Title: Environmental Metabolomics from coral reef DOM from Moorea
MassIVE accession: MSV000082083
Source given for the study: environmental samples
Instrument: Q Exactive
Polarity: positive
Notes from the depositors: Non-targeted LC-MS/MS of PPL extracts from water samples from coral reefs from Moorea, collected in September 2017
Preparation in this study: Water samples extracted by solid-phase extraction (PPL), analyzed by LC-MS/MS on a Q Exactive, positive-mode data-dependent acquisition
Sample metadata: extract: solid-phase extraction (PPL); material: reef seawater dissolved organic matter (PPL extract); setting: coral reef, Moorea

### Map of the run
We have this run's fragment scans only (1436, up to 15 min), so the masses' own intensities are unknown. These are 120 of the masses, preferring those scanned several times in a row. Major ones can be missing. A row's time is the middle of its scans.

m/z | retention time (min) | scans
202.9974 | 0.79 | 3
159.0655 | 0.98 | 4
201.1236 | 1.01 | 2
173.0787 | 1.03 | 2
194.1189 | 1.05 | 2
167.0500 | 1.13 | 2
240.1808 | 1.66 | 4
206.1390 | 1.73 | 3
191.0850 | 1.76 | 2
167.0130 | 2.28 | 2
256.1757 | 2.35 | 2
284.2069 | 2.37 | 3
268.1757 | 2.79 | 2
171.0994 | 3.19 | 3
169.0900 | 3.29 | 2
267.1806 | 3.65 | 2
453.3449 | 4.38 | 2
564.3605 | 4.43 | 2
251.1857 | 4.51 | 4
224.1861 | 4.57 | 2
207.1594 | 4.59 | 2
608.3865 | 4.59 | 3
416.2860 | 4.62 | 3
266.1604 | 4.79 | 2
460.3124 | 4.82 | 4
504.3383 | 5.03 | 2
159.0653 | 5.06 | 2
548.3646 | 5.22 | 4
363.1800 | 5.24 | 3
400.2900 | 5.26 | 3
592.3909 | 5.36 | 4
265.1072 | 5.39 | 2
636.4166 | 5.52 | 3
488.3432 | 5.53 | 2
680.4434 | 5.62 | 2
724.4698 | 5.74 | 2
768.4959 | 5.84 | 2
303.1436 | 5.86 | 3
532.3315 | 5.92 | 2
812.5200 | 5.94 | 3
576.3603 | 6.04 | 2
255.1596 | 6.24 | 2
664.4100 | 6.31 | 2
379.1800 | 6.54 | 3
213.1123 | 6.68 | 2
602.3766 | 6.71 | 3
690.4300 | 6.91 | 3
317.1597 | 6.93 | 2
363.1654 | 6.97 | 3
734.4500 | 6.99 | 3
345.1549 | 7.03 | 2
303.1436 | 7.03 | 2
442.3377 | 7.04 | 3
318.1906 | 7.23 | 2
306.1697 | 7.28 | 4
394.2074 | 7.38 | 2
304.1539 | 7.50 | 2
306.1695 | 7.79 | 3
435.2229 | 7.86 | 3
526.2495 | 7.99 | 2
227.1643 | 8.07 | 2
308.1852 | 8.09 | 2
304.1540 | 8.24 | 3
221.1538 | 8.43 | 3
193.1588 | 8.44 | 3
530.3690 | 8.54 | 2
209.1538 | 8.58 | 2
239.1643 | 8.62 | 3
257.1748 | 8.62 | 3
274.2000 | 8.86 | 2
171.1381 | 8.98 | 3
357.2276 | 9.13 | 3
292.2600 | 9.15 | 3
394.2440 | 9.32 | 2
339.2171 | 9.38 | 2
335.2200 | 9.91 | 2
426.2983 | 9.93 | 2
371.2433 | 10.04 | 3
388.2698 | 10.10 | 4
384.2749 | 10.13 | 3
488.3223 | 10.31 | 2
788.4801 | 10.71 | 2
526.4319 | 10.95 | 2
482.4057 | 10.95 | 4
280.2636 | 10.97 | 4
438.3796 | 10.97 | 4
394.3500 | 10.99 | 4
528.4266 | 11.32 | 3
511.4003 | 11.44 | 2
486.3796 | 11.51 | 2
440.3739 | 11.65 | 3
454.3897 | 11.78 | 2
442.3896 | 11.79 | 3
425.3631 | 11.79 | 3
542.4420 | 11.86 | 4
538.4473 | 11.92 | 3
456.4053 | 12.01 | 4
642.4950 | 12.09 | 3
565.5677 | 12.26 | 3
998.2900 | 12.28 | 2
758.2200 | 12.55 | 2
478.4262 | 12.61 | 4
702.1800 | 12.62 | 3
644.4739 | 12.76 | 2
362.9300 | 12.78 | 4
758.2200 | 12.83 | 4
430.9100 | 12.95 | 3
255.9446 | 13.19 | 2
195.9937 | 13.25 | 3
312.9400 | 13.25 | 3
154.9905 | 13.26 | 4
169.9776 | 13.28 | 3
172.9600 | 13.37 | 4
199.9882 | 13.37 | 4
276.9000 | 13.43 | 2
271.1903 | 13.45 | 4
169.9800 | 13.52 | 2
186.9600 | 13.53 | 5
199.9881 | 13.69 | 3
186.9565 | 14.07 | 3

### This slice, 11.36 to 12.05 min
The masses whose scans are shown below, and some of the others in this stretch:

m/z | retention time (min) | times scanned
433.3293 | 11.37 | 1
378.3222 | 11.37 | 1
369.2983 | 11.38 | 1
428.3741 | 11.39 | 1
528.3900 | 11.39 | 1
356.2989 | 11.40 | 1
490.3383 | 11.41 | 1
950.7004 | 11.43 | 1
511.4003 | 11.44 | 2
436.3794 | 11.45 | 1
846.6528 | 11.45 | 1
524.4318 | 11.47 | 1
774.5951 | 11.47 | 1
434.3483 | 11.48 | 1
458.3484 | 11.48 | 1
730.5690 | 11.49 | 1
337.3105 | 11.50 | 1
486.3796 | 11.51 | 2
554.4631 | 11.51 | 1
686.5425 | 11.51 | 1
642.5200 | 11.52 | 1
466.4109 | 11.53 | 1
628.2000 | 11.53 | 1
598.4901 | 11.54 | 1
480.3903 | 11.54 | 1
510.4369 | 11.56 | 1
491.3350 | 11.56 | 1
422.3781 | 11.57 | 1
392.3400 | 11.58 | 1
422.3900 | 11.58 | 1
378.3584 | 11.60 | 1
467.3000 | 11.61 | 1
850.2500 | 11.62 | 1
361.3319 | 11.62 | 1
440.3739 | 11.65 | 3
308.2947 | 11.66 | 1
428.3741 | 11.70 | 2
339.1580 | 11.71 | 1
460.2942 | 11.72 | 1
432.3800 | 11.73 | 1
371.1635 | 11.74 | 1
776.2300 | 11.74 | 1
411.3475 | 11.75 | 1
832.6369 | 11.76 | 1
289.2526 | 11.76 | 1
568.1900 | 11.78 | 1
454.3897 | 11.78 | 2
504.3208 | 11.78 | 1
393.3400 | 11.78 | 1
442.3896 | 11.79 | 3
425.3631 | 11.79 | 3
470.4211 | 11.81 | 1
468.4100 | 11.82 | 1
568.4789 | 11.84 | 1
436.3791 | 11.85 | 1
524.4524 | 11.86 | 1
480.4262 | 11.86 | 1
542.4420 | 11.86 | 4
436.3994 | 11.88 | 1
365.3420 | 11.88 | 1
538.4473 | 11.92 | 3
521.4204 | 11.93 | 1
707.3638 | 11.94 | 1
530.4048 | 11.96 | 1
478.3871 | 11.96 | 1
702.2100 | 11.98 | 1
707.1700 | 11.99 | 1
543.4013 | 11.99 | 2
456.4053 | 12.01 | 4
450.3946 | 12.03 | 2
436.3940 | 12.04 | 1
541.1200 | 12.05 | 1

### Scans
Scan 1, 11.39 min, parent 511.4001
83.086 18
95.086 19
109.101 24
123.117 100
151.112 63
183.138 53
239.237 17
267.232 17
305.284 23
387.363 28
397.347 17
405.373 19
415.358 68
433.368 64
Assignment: Ion C30H55O6+, likely [M+H]+ of C30H54O6; structure open.
Annotated peaks: 433.368 = C28H49O3+; 415.358 = C28H47O2+; 405.373 = C27H49O2+; 397.347 = C28H45O+; 387.363 = C27H47O+; 305.284 = C21H37O+; 267.232 = C17H31O2+; 239.237 = C16H31O+; 183.138 = C11H19O2+; 151.112 = C10H15O+; 123.117 = C9H15+; 109.101 = C8H13+; 95.086 = C7H11+; 83.086 = C6H11+

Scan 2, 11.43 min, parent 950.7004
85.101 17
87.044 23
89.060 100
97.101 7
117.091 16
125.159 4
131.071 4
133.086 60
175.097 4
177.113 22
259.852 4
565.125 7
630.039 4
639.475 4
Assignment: Ion C47H100NO17+, likely [M+NH4]+ of C47H96O17; structure open.
Possible structures for C47H96O17 [M+NH4]+ (probability): 0.29 CCCCCCCCCCCCCCCOCCOCCOCCOCCOCCOCCOCCOCCOCCOCCOCCOCCOCCOCCOCCOCCO; 0.71 not listed
Annotated peaks: 177.113 = C8H17O4+; 175.097 = C8H15O4+; 133.086 = C6H13O3+; 117.091 = C6H13O2+; 97.101 = C7H13+; 89.060 = C4H9O2+; 87.044 = C4H7O2+; 85.101 = C6H13+

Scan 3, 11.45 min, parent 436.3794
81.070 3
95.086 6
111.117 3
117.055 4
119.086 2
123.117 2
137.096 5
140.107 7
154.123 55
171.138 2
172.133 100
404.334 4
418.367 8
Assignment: Ion C27H50NO3+, likely [M+H]+ of C27H49NO3; structure open.
Annotated peaks: 418.367 = C27H48NO2+; 172.133 = C9H18NO2+; 154.123 = C9H16NO+; 140.107 = C8H14NO+; 137.096 = C9H13O+; 117.055 = C5H9O3+; 95.086 = C7H11+

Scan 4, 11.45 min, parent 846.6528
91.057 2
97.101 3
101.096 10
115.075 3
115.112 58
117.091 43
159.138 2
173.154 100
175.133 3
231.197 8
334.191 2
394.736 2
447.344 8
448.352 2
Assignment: Ion C43H92NO14+, likely [M+NH4]+ of C43H88O14; structure open. Likely class: Organooxygen compounds.
Possible structures for C43H88O14 [M+NH4]+ (probability): 0.17 CCCCOCC(C)OCC(C)OCC(C)OCC(C)OCC(C)OCC(C)OCC(C)OCC(C)OCC(C)OCC(C)OCC(C)OCC(C)OCC(C)O (in silico); 0.09 CCCCOC(C)COC(C)COC(C)COC(C)COC(C)COC(C)COC(C)COC(C)COC(C)COC(C)COC(C)COC(C)COC(C)CO; 0.74 not listed
Annotated peaks: 231.197 = C13H27O3+; 173.154 = C10H21O2+; 117.091 = C6H13O2+; 115.112 = C7H15O+; 101.096 = C6H13O+

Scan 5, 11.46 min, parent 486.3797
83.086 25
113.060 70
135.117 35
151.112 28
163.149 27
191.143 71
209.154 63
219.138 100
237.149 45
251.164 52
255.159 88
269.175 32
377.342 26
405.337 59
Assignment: Composition C27H52NO6+; not identified further.
Annotated peaks: 405.337 = C26H45O3+; 377.342 = C25H45O2+; 269.175 = C15H25O4+; 255.159 = C14H23O4+; 251.164 = C15H23O3+; 237.149 = C14H21O3+; 219.138 = C14H19O2+; 209.154 = C13H21O2+; 191.143 = C13H19O+; 163.149 = C12H19+; 151.112 = C10H15O+; 135.117 = C10H15+; 113.060 = C6H9O2+; 83.086 = C6H11+

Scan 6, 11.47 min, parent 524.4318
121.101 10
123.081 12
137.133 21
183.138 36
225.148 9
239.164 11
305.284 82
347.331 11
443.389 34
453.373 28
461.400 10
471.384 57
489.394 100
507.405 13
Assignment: Ion C31H58NO5+, likely [M+NH4]+ of C31H54O5; structure open.
Annotated peaks: 507.405 = C31H55O5+; 489.394 = C31H53O4+; 471.384 = C31H51O3+; 461.400 = C30H53O3+; 453.373 = C31H49O2+; 443.389 = C30H51O2+; 347.331 = C24H43O+; 305.284 = C21H37O+; 239.164 = C14H23O3+; 225.148 = C13H21O3+; 183.138 = C11H19O2+; 137.133 = C10H17+; 123.081 = C8H11O+; 121.101 = C9H13+

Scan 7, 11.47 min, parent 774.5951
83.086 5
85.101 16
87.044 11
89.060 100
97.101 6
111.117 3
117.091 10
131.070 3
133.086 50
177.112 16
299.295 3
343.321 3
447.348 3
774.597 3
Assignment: Ion C39H84NO13+, likely [M+NH4]+ of C39H80O13; structure open.
Possible structures for C39H80O13 [M+NH4]+ (probability): 0.49 CCCCCCCCCCCCCCCOCCOCCOCCOCCOCCOCCOCCOCCOCCOCCOCCOCCO; 0.51 not listed
Annotated peaks: 774.597 = C39H84NO13+ (precursor); 177.112 = C8H17O4+; 133.086 = C6H13O3+; 117.091 = C6H13O2+; 97.101 = C7H13+; 89.060 = C4H9O2+; 87.044 = C4H7O2+; 85.101 = C6H13+; 83.086 = C6H11+

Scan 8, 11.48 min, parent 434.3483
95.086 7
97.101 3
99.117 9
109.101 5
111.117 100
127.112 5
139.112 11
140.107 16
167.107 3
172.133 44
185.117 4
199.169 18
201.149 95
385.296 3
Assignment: Best ion formula, uncertain: C23H48NO6+.
Annotated peaks: 201.149 = C11H21O3+; 199.169 = C12H23O2+; 185.117 = C10H17O3+; 172.133 = C9H18NO2+; 139.112 = C9H15O+; 127.112 = C8H15O+; 111.117 = C8H15+; 109.101 = C8H13+; 99.117 = C7H15+; 95.086 = C7H11+

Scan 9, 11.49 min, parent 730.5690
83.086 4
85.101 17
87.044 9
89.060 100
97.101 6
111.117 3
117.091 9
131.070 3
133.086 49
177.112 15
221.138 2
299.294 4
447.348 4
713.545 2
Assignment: Tentatively CCCCCCCCCCCCCCCOCCOCCOCCOCCOCCOCCOCCOCCOCCOCCOCCO or a related isomer (C37H76O12, [M+NH4]+).
Possible structures for C37H76O12 [M+NH4]+ (probability): 0.41 CCCCCCCCCCCCCCCOCCOCCOCCOCCOCCOCCOCCOCCOCCOCCOCCO; 0.59 not listed
Annotated peaks: 299.294 = C19H39O2+; 177.112 = C8H17O4+; 133.086 = C6H13O3+; 117.091 = C6H13O2+; 97.101 = C7H13+; 89.060 = C4H9O2+; 87.044 = C4H7O2+; 85.101 = C6H13+; 83.086 = C6H11+

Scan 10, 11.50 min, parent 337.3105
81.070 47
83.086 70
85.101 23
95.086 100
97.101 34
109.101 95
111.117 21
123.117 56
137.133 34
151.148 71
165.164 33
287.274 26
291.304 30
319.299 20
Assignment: Composition C22H41O2+; not identified further.
Annotated peaks: 319.299 = C22H39O+; 291.304 = C21H39+; 287.274 = C21H35+; 165.164 = C12H21+; 151.148 = C11H19+; 137.133 = C10H17+; 123.117 = C9H15+; 111.117 = C8H15+; 109.101 = C8H13+; 97.101 = C7H13+; 95.086 = C7H11+; 85.101 = C6H13+; 83.086 = C6H11+; 81.070 = C6H9+

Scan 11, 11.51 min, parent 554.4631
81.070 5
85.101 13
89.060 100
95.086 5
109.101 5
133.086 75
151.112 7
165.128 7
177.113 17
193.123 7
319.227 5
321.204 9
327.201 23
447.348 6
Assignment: Ion C29H64NO8+, likely [M+NH4]+ of C29H60O8; structure open.
Possible structures for C29H60O8 [M+NH4]+ (probability): 0.41 CCCCCCCCCCCCCCCOCCOCCOCCOCCOCCOCCOCCO; 0.04 CC(C)CCCC(C)CCCC(C)CCOCCOCCOCCOCCOCCOCCOCCO; 0.55 not listed
Annotated peaks: 327.201 = C14H31O8+; 193.123 = C12H17O2+; 165.128 = C11H17O+; 151.112 = C10H15O+; 109.101 = C8H13+; 95.086 = C7H11+; 85.101 = C6H13+; 81.070 = C6H9+

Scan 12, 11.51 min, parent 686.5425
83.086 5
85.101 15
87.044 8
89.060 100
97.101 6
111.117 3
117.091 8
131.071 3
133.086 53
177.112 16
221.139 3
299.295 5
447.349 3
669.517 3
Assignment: Tentatively CCCCCCCCCCCCCCCOCCOCCOCCOCCOCCOCCOCCOCCOCCOCCO or a related isomer (C35H72O11, [M+NH4]+).
Possible structures for C35H72O11 [M+NH4]+ (probability): 0.40 CCCCCCCCCCCCCCCOCCOCCOCCOCCOCCOCCOCCOCCOCCOCCO; 0.60 not listed
Annotated peaks: 299.295 = C19H39O2+; 177.112 = C8H17O4+; 133.086 = C6H13O3+; 117.091 = C6H13O2+; 97.101 = C7H13+; 89.060 = C4H9O2+; 87.044 = C4H7O2+; 85.101 = C6H13+; 83.086 = C6H11+

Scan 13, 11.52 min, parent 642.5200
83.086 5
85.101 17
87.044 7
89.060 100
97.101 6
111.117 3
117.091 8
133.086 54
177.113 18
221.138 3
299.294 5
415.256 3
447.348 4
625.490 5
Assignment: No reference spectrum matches. No confident formula. Small ions: 133.086 C6H13O3+, 117.091 C6H13O2+, 97.101 C7H13+, 89.060 C4H9O2+, 87.044 C4H7O2+, 85.101 C6H13+.

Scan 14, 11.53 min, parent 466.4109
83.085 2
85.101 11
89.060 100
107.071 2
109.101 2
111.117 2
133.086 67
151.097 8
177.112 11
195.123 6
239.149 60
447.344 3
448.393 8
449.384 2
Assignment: Tentatively CCCCCCCCCCCCCCCOCCOCCOCCOCCOCCO or a related isomer (C25H52O6, [M+NH4]+).
Annotated peaks: 239.149 = C10H23O6+; 195.123 = C8H19O5+; 151.097 = C6H15O4+; 85.101 = C6H13+

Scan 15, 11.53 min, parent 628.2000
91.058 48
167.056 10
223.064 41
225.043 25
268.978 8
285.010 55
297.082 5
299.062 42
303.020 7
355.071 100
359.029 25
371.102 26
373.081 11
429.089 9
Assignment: Reads as siloxane background ion.

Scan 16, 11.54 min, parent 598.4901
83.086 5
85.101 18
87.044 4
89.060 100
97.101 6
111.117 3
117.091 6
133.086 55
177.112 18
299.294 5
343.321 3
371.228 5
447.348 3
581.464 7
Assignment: Tentatively CCCCCCCCCCCCCCCOCCOCCOCCOCCOCCOCCOCCOCCO or a related isomer (C31H64O9, [M+NH4]+).
Annotated peaks: 581.464 = C31H65O9+; 371.228 = C16H35O9+; 299.294 = C19H39O2+; 117.091 = C6H13O2+; 97.101 = C7H13+; 87.044 = C4H7O2+; 85.101 = C6H13+; 83.086 = C6H11+

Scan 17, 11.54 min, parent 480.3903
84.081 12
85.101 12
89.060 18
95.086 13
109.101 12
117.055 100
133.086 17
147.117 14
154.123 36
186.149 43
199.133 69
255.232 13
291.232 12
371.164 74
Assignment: Best ion formula, uncertain: C25H54NO7+.
Annotated peaks: 255.232 = C16H31O2+; 199.133 = C11H19O3+; 186.149 = C10H20NO2+; 154.123 = C9H16NO+; 147.117 = C11H15+; 117.055 = C5H9O3+; 109.101 = C8H13+; 95.086 = C7H11+; 85.101 = C6H13+

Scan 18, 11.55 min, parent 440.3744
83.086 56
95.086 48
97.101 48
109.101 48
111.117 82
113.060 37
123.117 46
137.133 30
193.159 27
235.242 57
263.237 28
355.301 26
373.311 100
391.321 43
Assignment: Composition C26H50NO4+; not identified further.
Annotated peaks: 391.321 = C25H43O3+; 373.311 = C25H41O2+; 355.301 = C25H39O+; 263.237 = C18H31O+; 235.242 = C17H31+; 193.159 = C13H21O+; 137.133 = C10H17+; 123.117 = C9H15+; 113.060 = C6H9O2+; 111.117 = C8H15+; 109.101 = C8H13+; 97.101 = C7H13+; 95.086 = C7H11+; 83.086 = C6H11+

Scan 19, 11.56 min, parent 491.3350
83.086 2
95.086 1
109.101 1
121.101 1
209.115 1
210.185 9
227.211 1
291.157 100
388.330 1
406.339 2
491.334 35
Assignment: Ion C27H48NaO6+, likely [M+Na]+ of C27H48O6; structure open. This ion alone may not settle the call.
Annotated peaks: 491.334 = C27H48NaO6+ (precursor); 291.157 = C15H24NaO4+

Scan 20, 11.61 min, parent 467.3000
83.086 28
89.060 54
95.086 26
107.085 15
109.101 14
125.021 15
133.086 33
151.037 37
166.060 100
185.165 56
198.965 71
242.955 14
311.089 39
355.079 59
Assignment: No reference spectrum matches. No confident formula. Small ions: 133.086 C6H13O3+, 109.101 C8H13+, 107.085 C8H11+, 95.086 C7H11+, 89.060 C4H9O2+, 83.086 C6H11+.

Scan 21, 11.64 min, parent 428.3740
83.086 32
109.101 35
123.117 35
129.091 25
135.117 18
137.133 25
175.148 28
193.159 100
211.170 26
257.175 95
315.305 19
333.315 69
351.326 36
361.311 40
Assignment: Composition C25H50NO4+; not identified further.
Annotated peaks: 361.311 = C24H41O2+; 351.326 = C23H43O2+; 333.315 = C23H41O+; 315.305 = C23H39+; 257.175 = C14H25O4+; 211.170 = C13H23O2+; 193.159 = C13H21O+; 175.148 = C13H19+; 137.133 = C10H17+; 135.117 = C10H15+; 129.091 = C7H13O2+; 123.117 = C9H15+; 109.101 = C8H13+; 83.086 = C6H11+

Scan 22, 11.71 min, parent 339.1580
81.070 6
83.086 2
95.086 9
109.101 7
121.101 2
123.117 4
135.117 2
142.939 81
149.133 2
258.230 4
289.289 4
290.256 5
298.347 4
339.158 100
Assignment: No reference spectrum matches. No confident formula. Small ions: 109.101 C8H13+, 95.086 C7H11+, 81.070 C6H9+.

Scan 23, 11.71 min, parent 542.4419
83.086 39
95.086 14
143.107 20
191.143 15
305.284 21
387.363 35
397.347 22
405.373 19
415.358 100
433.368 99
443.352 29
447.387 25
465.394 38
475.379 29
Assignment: Ion C31H60NO6+, likely [M+NH4]+ of C31H56O6; structure open.
Annotated peaks: 475.379 = C30H51O4+; 465.394 = C29H53O4+; 443.352 = C29H47O3+; 433.368 = C28H49O3+; 415.358 = C28H47O2+; 405.373 = C27H49O2+; 397.347 = C28H45O+; 305.284 = C21H37O+; 191.143 = C13H19O+; 143.107 = C8H15O2+; 95.086 = C7H11+; 83.086 = C6H11+

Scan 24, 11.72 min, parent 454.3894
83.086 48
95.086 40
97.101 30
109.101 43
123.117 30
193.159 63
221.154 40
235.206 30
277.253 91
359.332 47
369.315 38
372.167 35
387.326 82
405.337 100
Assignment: Composition C27H52NO4+; not identified further.
Annotated peaks: 405.337 = C26H45O3+; 387.326 = C26H43O2+; 369.315 = C26H41O+; 359.332 = C25H43O+; 277.253 = C19H33O+; 235.206 = C16H27O+; 221.154 = C14H21O2+; 193.159 = C13H21O+; 123.117 = C9H15+; 109.101 = C8H13+; 97.101 = C7H13+; 95.086 = C7H11+; 83.086 = C6H11+

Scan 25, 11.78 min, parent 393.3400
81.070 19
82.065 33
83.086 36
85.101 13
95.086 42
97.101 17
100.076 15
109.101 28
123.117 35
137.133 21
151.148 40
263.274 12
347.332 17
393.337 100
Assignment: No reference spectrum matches. No confident formula. Small ions: 151.148 C11H19+, 137.133 C10H17+, 123.117 C9H15+, 109.101 C8H13+, 100.076 C5H10NO+, 97.101 C7H13+, 95.086 C7H11+, 85.101 C6H13+, 83.086 C6H11+, 82.065 C5H8N+, 81.070 C6H9+.

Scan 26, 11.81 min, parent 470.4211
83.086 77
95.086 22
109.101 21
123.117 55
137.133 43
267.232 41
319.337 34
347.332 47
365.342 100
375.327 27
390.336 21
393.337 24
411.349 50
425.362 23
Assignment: Composition C28H56NO4+; not identified further.
Annotated peaks: 425.362 = C26H49O4+; 393.337 = C25H45O3+; 390.336 = C25H44NO2+; 375.327 = C25H43O2+; 365.342 = C24H45O2+; 319.337 = C23H43+; 267.232 = C17H31O2+; 137.133 = C10H17+; 123.117 = C9H15+; 109.101 = C8H13+; 95.086 = C7H11+; 83.086 = C6H11+

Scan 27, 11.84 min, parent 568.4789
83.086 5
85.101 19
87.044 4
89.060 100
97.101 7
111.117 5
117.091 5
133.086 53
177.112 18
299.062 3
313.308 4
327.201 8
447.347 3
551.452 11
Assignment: Tentatively CCCCCCCCCCCCCCCCOCCOCCOCCOCCOCCOCCOCCO or a related isomer (C30H62O8, [M+NH4]+).
Annotated peaks: 551.452 = C30H63O8+; 327.201 = C14H31O8+; 117.091 = C6H13O2+; 111.117 = C8H15+; 97.101 = C7H13+; 85.101 = C6H13+; 83.086 = C6H11+

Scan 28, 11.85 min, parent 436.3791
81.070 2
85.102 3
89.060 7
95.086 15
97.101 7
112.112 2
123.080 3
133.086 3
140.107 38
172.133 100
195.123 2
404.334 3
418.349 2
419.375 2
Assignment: Ion C27H50NO3+, likely [M+H]+ of C27H49NO3; structure open.
Annotated peaks: 172.133 = C9H18NO2+; 140.107 = C8H14NO+; 97.101 = C7H13+; 95.086 = C7H11+

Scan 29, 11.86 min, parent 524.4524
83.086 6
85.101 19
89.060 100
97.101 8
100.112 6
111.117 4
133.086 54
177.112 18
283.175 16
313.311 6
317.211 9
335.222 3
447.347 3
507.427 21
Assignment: Tentatively CCCCCCCCCCCCCCCCOCCOCCOCCOCCOCCOCCO or a related isomer (C28H58O7, [M+NH4]+). Likely class: Organooxygen compounds.
Annotated peaks: 507.427 = C28H59O7+; 283.175 = C12H27O7+; 111.117 = C8H15+; 97.101 = C7H13+; 85.101 = C6H13+; 83.086 = C6H11+

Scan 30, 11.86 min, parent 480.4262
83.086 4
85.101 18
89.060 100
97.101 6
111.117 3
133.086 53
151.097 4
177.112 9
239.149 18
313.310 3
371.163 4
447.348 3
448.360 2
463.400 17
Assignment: Tentatively 2-[2-[2-[2-(2-hexadecoxyethoxy)ethoxy]ethoxy]ethoxy]ethanol, CCCCCCCCCCCCCCCCOCCOCCOCCOCCOCCO or a related isomer (C26H54O6, [M+NH4]+). Likely class: Organooxygen compounds.
Annotated peaks: 463.400 = C26H55O6+; 239.149 = C10H23O6+; 151.097 = C6H15O4+; 97.101 = C7H13+; 85.101 = C6H13+; 83.086 = C6H11+

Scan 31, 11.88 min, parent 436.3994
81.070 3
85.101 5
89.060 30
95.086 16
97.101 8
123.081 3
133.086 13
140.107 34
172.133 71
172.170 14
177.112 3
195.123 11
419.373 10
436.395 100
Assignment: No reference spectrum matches. No confident formula. Neutral losses: NH3 to 419.373. Small ions: 172.170 C10H22NO+, 172.133 C9H18NO2+, 140.107 C8H14NO+, 133.086 C6H13O3+, 97.101 C7H13+, 95.086 C7H11+, 89.060 C4H9O2+, 85.101 C6H13+.

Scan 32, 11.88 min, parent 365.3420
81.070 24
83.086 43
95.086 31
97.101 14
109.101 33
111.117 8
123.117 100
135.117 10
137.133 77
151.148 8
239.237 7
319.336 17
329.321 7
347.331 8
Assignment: Composition C24H45O2+; not identified further.
Annotated peaks: 347.331 = C24H43O+; 329.321 = C24H41+; 319.336 = C23H43+; 239.237 = C16H31O+; 151.148 = C11H19+; 137.133 = C10H17+; 135.117 = C10H15+; 123.117 = C9H15+; 111.117 = C8H15+; 109.101 = C8H13+; 97.101 = C7H13+; 95.086 = C7H11+; 83.086 = C6H11+; 81.070 = C6H9+

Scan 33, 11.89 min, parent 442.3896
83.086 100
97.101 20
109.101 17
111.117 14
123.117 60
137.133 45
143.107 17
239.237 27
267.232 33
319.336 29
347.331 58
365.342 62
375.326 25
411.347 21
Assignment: Composition C26H52NO4+; not identified further.
Annotated peaks: 411.347 = C25H47O4+; 375.326 = C25H43O2+; 365.342 = C24H45O2+; 347.331 = C24H43O+; 319.336 = C23H43+; 267.232 = C17H31O2+; 239.237 = C16H31O+; 143.107 = C8H15O2+; 137.133 = C10H17+; 123.117 = C9H15+; 111.117 = C8H15+; 109.101 = C8H13+; 97.101 = C7H13+; 83.086 = C6H11+

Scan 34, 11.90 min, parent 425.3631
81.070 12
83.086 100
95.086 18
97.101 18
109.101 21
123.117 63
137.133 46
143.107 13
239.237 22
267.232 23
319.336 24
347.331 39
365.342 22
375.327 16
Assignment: Composition C26H49O4+; not identified further.
Annotated peaks: 375.327 = C25H43O2+; 365.342 = C24H45O2+; 347.331 = C24H43O+; 319.336 = C23H43+; 267.232 = C17H31O2+; 239.237 = C16H31O+; 143.107 = C8H15O2+; 137.133 = C10H17+; 123.117 = C9H15+; 109.101 = C8H13+; 97.101 = C7H13+; 95.086 = C7H11+; 83.086 = C6H11+; 81.070 = C6H9+

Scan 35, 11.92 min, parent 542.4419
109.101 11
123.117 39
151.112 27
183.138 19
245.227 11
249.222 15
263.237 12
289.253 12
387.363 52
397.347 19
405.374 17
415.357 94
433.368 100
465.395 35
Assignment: Ion C31H60NO6+, likely [M+NH4]+ of C31H56O6; structure open.
Annotated peaks: 465.395 = C29H53O4+; 433.368 = C28H49O3+; 415.357 = C28H47O2+; 405.374 = C27H49O2+; 397.347 = C28H45O+; 289.253 = C20H33O+; 263.237 = C18H31O+; 249.222 = C17H29O+; 245.227 = C18H29+; 183.138 = C11H19O2+; 151.112 = C10H15O+; 123.117 = C9H15+; 109.101 = C8H13+

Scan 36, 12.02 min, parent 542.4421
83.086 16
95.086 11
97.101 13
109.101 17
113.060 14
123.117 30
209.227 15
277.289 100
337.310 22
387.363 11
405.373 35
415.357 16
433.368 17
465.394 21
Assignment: Ion C31H60NO6+, likely [M+NH4]+ of C31H56O6; structure open.
Annotated peaks: 465.394 = C29H53O4+; 433.368 = C28H49O3+; 415.357 = C28H47O2+; 405.373 = C27H49O2+; 337.310 = C22H41O2+; 277.289 = C20H37+; 209.227 = C15H29+; 123.117 = C9H15+; 113.060 = C6H9O2+; 109.101 = C8H13+; 97.101 = C7H13+; 95.086 = C7H11+; 83.086 = C6H11+

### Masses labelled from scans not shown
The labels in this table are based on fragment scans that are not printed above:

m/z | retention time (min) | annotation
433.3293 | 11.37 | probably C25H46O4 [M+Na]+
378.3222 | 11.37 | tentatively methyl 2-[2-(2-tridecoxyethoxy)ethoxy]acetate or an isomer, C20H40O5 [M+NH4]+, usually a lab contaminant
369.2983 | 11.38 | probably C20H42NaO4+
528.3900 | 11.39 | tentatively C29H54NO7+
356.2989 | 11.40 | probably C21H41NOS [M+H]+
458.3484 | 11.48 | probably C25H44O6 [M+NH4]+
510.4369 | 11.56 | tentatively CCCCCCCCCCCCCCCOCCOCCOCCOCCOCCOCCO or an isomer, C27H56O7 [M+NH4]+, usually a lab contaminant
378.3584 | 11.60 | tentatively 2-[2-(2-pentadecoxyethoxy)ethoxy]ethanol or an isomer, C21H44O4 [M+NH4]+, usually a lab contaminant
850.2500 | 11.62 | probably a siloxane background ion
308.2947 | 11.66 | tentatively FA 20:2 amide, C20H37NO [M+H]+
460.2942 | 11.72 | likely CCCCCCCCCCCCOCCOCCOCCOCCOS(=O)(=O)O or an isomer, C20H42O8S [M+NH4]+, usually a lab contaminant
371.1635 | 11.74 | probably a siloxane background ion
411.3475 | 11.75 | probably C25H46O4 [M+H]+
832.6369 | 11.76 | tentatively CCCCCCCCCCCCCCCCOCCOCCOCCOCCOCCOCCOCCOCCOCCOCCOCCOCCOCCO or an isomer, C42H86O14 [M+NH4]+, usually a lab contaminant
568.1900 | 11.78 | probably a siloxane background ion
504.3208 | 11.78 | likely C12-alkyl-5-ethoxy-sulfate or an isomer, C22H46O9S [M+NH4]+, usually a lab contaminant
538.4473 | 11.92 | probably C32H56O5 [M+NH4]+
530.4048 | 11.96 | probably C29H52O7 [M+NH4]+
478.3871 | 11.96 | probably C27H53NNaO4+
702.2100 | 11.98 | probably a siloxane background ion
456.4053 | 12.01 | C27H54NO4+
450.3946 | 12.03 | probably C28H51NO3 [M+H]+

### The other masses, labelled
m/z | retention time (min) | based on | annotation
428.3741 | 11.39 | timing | probably [M+NH4]+ of the molecule that gives 433.3293 (C25H46O4)
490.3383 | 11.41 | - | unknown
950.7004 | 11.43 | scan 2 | probably C47H96O17 [M+NH4]+
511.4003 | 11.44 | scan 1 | probably C30H54O6 [M+H]+
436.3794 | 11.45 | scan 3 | probably C27H49NO3 [M+H]+
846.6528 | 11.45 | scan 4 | probably C43H88O14 [M+NH4]+
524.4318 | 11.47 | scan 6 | probably C31H54O5 [M+NH4]+
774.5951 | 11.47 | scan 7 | probably C39H80O13 [M+NH4]+
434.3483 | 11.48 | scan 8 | tentatively C23H48NO6+
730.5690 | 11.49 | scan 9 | tentatively CCCCCCCCCCCCCCCOCCOCCOCCOCCOCCOCCOCCOCCOCCOCCOCCO or an isomer, C37H76O12 [M+NH4]+, usually a lab contaminant
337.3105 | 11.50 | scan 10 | C22H41O2+
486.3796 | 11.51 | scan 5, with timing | probably [M+NH4]+ of the molecule that gives 491.3350 (C27H48O6)
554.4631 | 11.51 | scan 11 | probably C29H60O8 [M+NH4]+
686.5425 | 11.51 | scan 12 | tentatively CCCCCCCCCCCCCCCOCCOCCOCCOCCOCCOCCOCCOCCOCCOCCO or an isomer, C35H72O11 [M+NH4]+, usually a lab contaminant
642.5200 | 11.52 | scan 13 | unknown
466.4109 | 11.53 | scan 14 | tentatively CCCCCCCCCCCCCCCOCCOCCOCCOCCOCCO or an isomer, C25H52O6 [M+NH4]+, usually a lab contaminant
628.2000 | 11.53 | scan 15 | probably a siloxane background ion
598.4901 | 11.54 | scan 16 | tentatively CCCCCCCCCCCCCCCOCCOCCOCCOCCOCCOCCOCCOCCO or an isomer, C31H64O9 [M+NH4]+, usually a lab contaminant
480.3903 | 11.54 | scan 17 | tentatively C25H54NO7+
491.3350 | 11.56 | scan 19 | probably C27H48O6 [M+Na]+
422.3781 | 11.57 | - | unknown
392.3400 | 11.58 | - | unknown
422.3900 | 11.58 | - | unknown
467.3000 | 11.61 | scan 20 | unknown
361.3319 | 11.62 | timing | probably [M+H]+ of the molecule that gives 378.3584 (tentatively 2-[2-(2-pentadecoxyethoxy)ethoxy]ethanol or an isomer), usually a lab contaminant
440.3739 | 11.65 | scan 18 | C26H50NO4+
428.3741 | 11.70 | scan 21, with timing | probably [M+NH4]+ of the molecule that gives 411.3475 (C25H46O4)
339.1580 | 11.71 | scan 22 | unknown
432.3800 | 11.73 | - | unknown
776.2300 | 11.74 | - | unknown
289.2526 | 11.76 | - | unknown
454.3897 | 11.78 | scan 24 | C27H52NO4+
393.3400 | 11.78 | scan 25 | unknown
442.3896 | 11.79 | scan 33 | C26H52NO4+
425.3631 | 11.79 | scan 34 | C26H49O4+
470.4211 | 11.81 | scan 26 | C28H56NO4+
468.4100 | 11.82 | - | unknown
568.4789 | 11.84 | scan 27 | tentatively CCCCCCCCCCCCCCCCOCCOCCOCCOCCOCCOCCOCCO or an isomer, C30H62O8 [M+NH4]+, usually a lab contaminant
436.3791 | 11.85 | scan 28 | probably C27H49NO3 [M+H]+
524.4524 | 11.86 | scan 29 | tentatively CCCCCCCCCCCCCCCCOCCOCCOCCOCCOCCOCCO or an isomer, C28H58O7 [M+NH4]+, usually a lab contaminant
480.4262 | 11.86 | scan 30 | tentatively 2-[2-[2-[2-(2-hexadecoxyethoxy)ethoxy]ethoxy]ethoxy]ethanol or an isomer, C26H54O6 [M+NH4]+, usually a lab contaminant
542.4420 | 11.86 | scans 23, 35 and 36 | probably C31H56O6 [M+NH4]+
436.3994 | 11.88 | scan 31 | unknown
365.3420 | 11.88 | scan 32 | C24H45O2+
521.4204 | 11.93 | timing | probably [M+H]+ of the molecule that gives 538.4473 (C32H56O5)
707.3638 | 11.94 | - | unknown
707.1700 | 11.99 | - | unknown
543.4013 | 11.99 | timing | probably [M+Na]+ of the molecule that gives 538.4473 (C32H56O5)
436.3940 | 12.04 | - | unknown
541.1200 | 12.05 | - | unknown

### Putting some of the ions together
- At 11.37 min, 2 masses probably come from one molecule, C25H46O4: 433.3293 [M+Na]+ and 428.3741 [M+NH4]+.
- At 11.56 min, 2 masses probably come from one molecule, C27H48O6: 491.3350 [M+Na]+ and 486.3796 [M+NH4]+.
- At 11.60 min, 2 masses probably come from one molecule, tentatively 2-[2-(2-pentadecoxyethoxy)ethoxy]ethanol or an isomer (C21H44O4), usually a lab contaminant: 378.3584 [M+NH4]+ and 361.3319 [M+H]+.
- At 11.75 min, 2 masses probably come from one molecule, C25H46O4: 411.3475 [M+H]+ and 428.3741 [M+NH4]+.
- At 11.92 min, 3 masses probably come from one molecule, C32H56O5: 538.4473 [M+NH4]+, 521.4204 [M+H]+ and 543.4013 [M+Na]+.